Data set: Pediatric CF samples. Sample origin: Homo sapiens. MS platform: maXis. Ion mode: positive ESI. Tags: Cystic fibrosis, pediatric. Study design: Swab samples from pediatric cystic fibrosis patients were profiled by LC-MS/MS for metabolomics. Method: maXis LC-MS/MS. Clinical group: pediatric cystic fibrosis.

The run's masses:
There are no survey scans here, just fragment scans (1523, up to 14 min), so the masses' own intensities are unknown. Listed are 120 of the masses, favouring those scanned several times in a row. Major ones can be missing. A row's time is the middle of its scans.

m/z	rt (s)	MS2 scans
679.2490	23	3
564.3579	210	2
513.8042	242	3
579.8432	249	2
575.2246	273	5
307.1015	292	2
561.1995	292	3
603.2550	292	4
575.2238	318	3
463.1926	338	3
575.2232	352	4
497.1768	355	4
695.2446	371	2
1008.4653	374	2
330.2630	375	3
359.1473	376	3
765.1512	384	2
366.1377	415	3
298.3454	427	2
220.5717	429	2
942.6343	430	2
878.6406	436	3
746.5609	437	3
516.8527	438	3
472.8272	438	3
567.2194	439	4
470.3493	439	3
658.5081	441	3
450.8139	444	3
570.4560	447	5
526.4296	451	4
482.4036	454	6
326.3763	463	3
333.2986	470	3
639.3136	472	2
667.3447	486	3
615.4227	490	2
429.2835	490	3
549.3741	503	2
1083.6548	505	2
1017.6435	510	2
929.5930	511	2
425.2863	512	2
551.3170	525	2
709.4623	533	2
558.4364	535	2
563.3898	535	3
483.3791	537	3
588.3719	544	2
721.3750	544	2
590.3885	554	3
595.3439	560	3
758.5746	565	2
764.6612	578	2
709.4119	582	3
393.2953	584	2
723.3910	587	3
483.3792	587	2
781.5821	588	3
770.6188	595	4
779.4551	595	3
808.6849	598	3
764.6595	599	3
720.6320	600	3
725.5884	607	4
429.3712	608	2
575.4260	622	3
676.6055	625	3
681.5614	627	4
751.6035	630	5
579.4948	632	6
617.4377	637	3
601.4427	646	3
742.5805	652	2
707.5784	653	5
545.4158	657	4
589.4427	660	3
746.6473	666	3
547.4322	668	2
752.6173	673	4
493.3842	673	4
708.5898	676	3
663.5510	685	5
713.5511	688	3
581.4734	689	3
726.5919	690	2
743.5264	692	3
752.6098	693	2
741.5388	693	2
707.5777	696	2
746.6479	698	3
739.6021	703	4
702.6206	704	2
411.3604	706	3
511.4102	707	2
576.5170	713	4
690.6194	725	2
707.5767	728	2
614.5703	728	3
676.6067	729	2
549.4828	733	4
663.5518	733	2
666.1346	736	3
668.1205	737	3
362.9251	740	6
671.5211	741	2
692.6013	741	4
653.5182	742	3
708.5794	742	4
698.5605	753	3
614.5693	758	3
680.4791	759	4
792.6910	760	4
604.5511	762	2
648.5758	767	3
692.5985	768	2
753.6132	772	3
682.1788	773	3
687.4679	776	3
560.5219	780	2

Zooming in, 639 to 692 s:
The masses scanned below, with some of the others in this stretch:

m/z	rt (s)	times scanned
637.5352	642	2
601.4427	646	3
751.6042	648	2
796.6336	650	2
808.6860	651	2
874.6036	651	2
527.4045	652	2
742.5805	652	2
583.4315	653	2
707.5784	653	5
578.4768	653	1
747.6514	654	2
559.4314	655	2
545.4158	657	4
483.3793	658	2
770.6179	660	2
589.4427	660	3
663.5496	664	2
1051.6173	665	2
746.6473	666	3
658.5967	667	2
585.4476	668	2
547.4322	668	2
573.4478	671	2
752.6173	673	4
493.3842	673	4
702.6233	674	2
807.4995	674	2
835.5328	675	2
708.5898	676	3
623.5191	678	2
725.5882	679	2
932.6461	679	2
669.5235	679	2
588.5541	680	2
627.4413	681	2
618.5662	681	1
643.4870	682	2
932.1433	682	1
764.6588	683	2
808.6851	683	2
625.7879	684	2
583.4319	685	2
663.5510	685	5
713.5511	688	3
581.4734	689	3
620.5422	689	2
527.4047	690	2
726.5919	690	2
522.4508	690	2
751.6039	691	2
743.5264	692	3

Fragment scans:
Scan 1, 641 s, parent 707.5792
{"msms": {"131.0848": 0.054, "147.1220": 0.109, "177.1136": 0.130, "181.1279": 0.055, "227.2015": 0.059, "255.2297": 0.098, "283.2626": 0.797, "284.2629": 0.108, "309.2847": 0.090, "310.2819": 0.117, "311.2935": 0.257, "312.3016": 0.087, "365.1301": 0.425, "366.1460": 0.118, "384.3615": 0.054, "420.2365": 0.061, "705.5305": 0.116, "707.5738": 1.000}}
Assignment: Low-mass fragments fit 131.0848 C10H11+. Formula: undetermined. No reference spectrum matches.

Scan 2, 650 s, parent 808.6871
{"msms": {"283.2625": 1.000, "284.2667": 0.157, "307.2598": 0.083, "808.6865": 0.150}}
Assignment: [M+NH4]+ of C45H90O10; a weak lead is CCCCCCCCCCCCCCCC(=O)OCCOCCOCCOCCOCCOCCOCCOCCOCCCCCCCCCCCCC or something close to it. A better scan would help confirm this.
Fragment ions: m/z 808.6865 C45H94NO10+ (precursor); m/z 283.2625 C18H35O2+

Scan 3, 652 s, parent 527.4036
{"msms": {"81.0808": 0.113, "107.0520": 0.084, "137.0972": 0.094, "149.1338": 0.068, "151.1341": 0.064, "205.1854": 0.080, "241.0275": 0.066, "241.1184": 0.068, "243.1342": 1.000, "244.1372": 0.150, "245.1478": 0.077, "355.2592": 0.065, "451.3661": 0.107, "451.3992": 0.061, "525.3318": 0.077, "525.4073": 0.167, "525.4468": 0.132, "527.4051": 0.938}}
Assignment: Candidate ion formulas, none certain: C29H55N2O6+ 0.16. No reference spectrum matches.

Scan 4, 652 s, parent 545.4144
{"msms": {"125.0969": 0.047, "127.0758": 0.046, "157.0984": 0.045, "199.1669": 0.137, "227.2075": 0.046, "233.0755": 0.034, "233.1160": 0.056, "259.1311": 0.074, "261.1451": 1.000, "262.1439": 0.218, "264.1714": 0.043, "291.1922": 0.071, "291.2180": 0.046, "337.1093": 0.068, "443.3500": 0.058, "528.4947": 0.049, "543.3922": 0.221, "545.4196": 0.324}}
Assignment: Likely formula C32H58O5 ([M+Na]+, ion C32H58NaO5+). A better scan would help confirm this.
Fragment ions: m/z 545.4196 C32H58NaO5+ (precursor); m/z 291.1922 C16H28NaO3+; m/z 261.1451 C14H22NaO3+; m/z 233.1160 C14H17O3+; m/z 127.0758 C7H11O2+

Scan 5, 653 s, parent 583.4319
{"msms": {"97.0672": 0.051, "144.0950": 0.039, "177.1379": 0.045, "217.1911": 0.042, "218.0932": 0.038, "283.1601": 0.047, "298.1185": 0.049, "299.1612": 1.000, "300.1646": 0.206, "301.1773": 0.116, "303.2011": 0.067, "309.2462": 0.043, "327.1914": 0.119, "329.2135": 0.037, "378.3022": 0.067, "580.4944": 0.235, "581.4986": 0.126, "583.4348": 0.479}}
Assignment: Best ion formula, uncertain: C37H59O5+. A better scan would help confirm this. Much of the strong signal is not assigned to this ion.

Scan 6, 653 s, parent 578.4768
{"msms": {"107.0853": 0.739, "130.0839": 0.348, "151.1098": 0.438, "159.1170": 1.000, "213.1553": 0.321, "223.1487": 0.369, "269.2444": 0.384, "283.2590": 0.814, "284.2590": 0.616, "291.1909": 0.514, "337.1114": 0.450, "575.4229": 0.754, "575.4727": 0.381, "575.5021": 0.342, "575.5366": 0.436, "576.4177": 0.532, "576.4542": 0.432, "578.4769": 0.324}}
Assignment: Best ion formula, uncertain: C35H64NO5+. Much of the strong signal is not assigned to this ion.

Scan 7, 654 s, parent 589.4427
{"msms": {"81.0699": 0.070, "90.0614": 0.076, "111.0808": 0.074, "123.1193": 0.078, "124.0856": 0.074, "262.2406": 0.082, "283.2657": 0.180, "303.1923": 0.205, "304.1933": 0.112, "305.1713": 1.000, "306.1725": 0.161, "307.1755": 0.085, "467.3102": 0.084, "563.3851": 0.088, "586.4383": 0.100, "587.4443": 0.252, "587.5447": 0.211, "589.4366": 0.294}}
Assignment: Low-mass fragments fit 111.0808 C7H11O+, 81.0699 C6H9+. Formula: undetermined. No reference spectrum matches.

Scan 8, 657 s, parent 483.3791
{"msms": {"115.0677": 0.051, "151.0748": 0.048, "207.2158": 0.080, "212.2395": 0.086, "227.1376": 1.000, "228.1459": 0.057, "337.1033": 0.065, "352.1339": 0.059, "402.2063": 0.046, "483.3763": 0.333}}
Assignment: Candidate ion formulas, none certain: C27H51N2O5+ 0.08. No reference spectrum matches.

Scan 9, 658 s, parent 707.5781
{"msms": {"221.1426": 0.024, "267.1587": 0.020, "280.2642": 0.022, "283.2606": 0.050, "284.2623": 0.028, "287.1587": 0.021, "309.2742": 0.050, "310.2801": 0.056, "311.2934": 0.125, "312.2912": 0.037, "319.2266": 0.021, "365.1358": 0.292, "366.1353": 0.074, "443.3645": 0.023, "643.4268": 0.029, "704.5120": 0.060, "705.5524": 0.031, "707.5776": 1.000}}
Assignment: Formula: undetermined. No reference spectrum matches.

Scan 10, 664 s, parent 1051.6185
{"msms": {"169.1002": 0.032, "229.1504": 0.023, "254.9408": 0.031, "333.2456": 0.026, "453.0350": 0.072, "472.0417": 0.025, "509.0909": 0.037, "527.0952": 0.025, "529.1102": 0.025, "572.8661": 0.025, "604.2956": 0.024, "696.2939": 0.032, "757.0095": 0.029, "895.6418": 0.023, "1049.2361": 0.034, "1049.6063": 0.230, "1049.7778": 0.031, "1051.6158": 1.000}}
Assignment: Low-mass fragments fit 169.1002 C13H13+. Formula: undetermined. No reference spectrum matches.

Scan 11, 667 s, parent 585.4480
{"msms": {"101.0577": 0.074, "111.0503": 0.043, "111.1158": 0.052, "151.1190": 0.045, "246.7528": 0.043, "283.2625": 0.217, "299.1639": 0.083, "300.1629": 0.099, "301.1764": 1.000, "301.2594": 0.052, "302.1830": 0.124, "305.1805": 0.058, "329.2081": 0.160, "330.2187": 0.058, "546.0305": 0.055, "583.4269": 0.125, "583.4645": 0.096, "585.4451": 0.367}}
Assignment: Best ion formula, uncertain: C37H61O5+. A better scan would help confirm this. Much of the strong signal is not assigned to this ion.

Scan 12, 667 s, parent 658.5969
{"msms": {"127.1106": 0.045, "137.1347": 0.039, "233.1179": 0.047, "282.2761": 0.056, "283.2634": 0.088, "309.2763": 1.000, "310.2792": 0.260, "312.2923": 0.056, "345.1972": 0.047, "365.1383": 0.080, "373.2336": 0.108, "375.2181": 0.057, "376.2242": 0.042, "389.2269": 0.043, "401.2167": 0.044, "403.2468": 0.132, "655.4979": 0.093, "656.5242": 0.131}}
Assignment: Candidate ion formulas, none certain: C39H80NO6+ 0.12. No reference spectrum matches.

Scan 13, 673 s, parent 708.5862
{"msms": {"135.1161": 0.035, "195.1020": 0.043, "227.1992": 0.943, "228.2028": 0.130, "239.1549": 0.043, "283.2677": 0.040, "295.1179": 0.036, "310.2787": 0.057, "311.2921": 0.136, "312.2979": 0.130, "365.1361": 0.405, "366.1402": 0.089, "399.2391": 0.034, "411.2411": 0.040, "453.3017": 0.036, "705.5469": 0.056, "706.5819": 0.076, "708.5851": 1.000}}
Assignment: Candidate ion formulas, none certain: C39H83NO7P+ 0.22. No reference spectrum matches.

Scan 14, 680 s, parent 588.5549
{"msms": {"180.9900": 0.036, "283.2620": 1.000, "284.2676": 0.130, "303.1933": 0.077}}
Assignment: Likely formula C35H70O5 ([M+NH4]+, ion C35H74NO5+).
Fragment ions: m/z 283.2620 C18H35O2+
Structure candidates for C35H70O5 [M+NH4]+, most likely first: 2-[2-(2-tridecoxyethoxy)ethoxy]ethyl hexadecanoate, CCCCCCCCCCCCCCCC(=O)OCCOCCOCCOCCCCCCCCCCCCC, p=0.52; none of these, p=0.48

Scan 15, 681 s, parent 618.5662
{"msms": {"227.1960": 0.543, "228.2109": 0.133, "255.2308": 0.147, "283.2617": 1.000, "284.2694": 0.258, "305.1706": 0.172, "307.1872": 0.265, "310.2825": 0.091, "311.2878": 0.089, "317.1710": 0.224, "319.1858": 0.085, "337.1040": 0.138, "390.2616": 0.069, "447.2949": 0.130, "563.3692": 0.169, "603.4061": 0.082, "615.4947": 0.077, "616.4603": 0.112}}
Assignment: Formula: undetermined. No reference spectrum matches.

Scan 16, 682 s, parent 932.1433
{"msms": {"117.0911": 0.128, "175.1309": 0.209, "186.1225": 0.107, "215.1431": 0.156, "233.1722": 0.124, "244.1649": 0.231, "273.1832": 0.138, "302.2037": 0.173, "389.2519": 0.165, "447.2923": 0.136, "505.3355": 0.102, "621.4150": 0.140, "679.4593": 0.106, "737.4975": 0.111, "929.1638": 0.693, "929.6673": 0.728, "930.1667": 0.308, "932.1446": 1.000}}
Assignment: Low-mass fragments fit 117.0911 C6H13O2+. Formula: undetermined. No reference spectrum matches.

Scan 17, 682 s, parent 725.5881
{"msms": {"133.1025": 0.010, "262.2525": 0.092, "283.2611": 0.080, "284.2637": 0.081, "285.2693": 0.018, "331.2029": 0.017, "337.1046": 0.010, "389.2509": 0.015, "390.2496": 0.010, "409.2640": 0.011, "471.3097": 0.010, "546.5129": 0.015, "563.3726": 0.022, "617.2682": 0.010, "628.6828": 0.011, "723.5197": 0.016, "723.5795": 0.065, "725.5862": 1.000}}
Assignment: Best ion formula, uncertain: C41H82NaO8+. This ion alone may not settle the call.

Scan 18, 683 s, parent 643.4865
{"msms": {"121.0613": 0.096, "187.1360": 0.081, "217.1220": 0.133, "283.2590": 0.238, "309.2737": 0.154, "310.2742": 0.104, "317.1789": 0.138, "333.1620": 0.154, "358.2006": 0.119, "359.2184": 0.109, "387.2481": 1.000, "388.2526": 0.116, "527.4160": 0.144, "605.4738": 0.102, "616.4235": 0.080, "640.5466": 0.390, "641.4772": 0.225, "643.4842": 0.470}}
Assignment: Best ion formula, uncertain: C38H68NaO6+. A better scan would help confirm this.

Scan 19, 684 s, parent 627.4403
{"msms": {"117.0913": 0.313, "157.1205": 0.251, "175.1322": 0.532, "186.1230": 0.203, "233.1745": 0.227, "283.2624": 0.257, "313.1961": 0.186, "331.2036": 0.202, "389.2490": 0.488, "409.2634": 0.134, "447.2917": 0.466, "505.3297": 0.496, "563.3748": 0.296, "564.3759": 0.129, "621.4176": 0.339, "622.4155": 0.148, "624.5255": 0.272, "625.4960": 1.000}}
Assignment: Low-mass fragments fit 117.0913 C6H13O2+. Formula: undetermined. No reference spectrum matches.

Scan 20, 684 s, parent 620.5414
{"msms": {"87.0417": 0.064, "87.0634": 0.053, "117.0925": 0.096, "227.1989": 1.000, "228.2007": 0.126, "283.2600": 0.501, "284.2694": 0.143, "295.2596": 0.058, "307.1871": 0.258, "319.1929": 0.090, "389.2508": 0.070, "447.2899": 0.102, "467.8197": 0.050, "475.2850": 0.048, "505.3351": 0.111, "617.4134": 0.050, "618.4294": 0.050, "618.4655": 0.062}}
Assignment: [M+NH4]+ of C35H70O7; a weak lead is CCCCCCCCCCCCCOCCOCCOCCOCCOCCOC(=O)CCCCCCCCCCC or something close to it. A better scan would help confirm this.
Fragment ions: m/z 227.1989 C14H27O2+

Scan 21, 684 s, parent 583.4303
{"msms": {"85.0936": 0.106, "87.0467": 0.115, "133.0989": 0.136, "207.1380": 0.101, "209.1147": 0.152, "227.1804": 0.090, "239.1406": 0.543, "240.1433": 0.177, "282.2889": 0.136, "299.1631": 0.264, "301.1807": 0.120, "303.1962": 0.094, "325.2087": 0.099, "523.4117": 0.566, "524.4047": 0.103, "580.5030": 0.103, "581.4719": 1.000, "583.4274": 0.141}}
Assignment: Best ion formula, uncertain: C35H60NaO5+. This ion alone may not settle the call.

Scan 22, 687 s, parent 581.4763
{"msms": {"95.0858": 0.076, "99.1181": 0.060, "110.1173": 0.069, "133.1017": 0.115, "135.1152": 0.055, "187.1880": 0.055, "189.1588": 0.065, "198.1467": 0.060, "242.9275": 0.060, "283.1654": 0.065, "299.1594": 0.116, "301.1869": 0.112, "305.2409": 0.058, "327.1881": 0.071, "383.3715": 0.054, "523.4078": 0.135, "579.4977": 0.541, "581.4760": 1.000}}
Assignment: Best ion formula, uncertain: C33H66NaO6+. This ion alone may not settle the call.

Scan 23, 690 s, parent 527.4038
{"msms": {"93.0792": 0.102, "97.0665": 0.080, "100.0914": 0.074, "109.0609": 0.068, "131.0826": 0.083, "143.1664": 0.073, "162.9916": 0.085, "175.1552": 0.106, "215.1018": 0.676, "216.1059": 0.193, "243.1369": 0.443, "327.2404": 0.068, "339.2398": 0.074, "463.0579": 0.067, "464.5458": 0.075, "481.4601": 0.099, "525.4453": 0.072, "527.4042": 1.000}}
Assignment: Best ion formula, uncertain: C29H55N2O6+. A better scan would help confirm this.
Fragment ions: m/z 527.4042 C29H55N2O6+ (precursor); m/z 339.2398 C19H33NO4+•; m/z 243.1369 C16H19O2+; m/z 215.1018 C9H15N2O4+; m/z 109.0609 C2H9N2O3+

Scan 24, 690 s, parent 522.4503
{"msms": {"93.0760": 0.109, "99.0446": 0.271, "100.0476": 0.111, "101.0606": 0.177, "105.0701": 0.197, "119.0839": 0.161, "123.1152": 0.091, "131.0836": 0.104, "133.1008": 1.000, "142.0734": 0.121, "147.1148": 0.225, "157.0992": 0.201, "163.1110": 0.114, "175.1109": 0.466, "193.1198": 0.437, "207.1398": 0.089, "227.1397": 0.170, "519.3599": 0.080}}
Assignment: Best ion formula, uncertain: C32H60NO4+. A better scan would help confirm this.
Fragment ions: m/z 175.1109 C12H15O+; m/z 163.1110 C11H15O+; m/z 133.1008 C10H13+; m/z 105.0701 C8H9+; m/z 99.0446 C5H7O2+

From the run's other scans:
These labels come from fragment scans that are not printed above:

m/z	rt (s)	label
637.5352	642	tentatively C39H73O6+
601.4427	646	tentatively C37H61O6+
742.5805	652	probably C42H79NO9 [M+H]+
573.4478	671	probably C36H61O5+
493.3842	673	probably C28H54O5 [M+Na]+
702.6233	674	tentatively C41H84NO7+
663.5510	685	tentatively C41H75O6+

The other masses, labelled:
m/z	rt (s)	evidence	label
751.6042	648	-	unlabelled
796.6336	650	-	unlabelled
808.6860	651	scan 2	tentatively CCCCCCCCCCCCCCCC(=O)OCCOCCOCCOCCOCCOCCOCCOCCOCCCCCCCCCCCCC or an isomer, C45H90O10 [M+NH4]+, usually a lab contaminant
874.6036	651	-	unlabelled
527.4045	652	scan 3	unlabelled
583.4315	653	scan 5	tentatively C37H59O5+ (the spectrum may be mixed)
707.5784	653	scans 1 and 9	unlabelled
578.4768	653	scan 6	tentatively C35H64NO5+ (the spectrum may be mixed)
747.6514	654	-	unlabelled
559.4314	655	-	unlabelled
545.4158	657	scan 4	probably C32H58O5 [M+Na]+
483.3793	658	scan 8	unlabelled
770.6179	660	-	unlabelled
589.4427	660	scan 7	unlabelled
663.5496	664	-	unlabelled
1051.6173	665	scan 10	unlabelled
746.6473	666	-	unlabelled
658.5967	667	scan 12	unlabelled
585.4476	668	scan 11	tentatively C37H61O5+ (the spectrum may be mixed)
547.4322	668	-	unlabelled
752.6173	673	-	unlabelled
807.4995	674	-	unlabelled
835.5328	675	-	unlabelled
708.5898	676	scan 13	unlabelled
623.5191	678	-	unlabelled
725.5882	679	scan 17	tentatively C41H82NaO8+
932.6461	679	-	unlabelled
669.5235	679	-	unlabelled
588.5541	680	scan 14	probably C35H70O5 [M+NH4]+
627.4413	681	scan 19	unlabelled
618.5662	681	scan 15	unlabelled
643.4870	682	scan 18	tentatively C38H68NaO6+
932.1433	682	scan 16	unlabelled
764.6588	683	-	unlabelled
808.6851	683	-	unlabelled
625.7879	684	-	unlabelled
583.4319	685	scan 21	tentatively C35H60NaO5+
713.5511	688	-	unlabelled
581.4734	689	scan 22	tentatively C33H66NaO6+
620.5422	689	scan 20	tentatively CCCCCCCCCCCCCOCCOCCOCCOCCOCCOC(=O)CCCCCCCCCCC or an isomer, C35H70O7 [M+NH4]+, usually a lab contaminant
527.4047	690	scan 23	tentatively C29H55N2O6+
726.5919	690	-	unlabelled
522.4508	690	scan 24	tentatively C32H60NO4+
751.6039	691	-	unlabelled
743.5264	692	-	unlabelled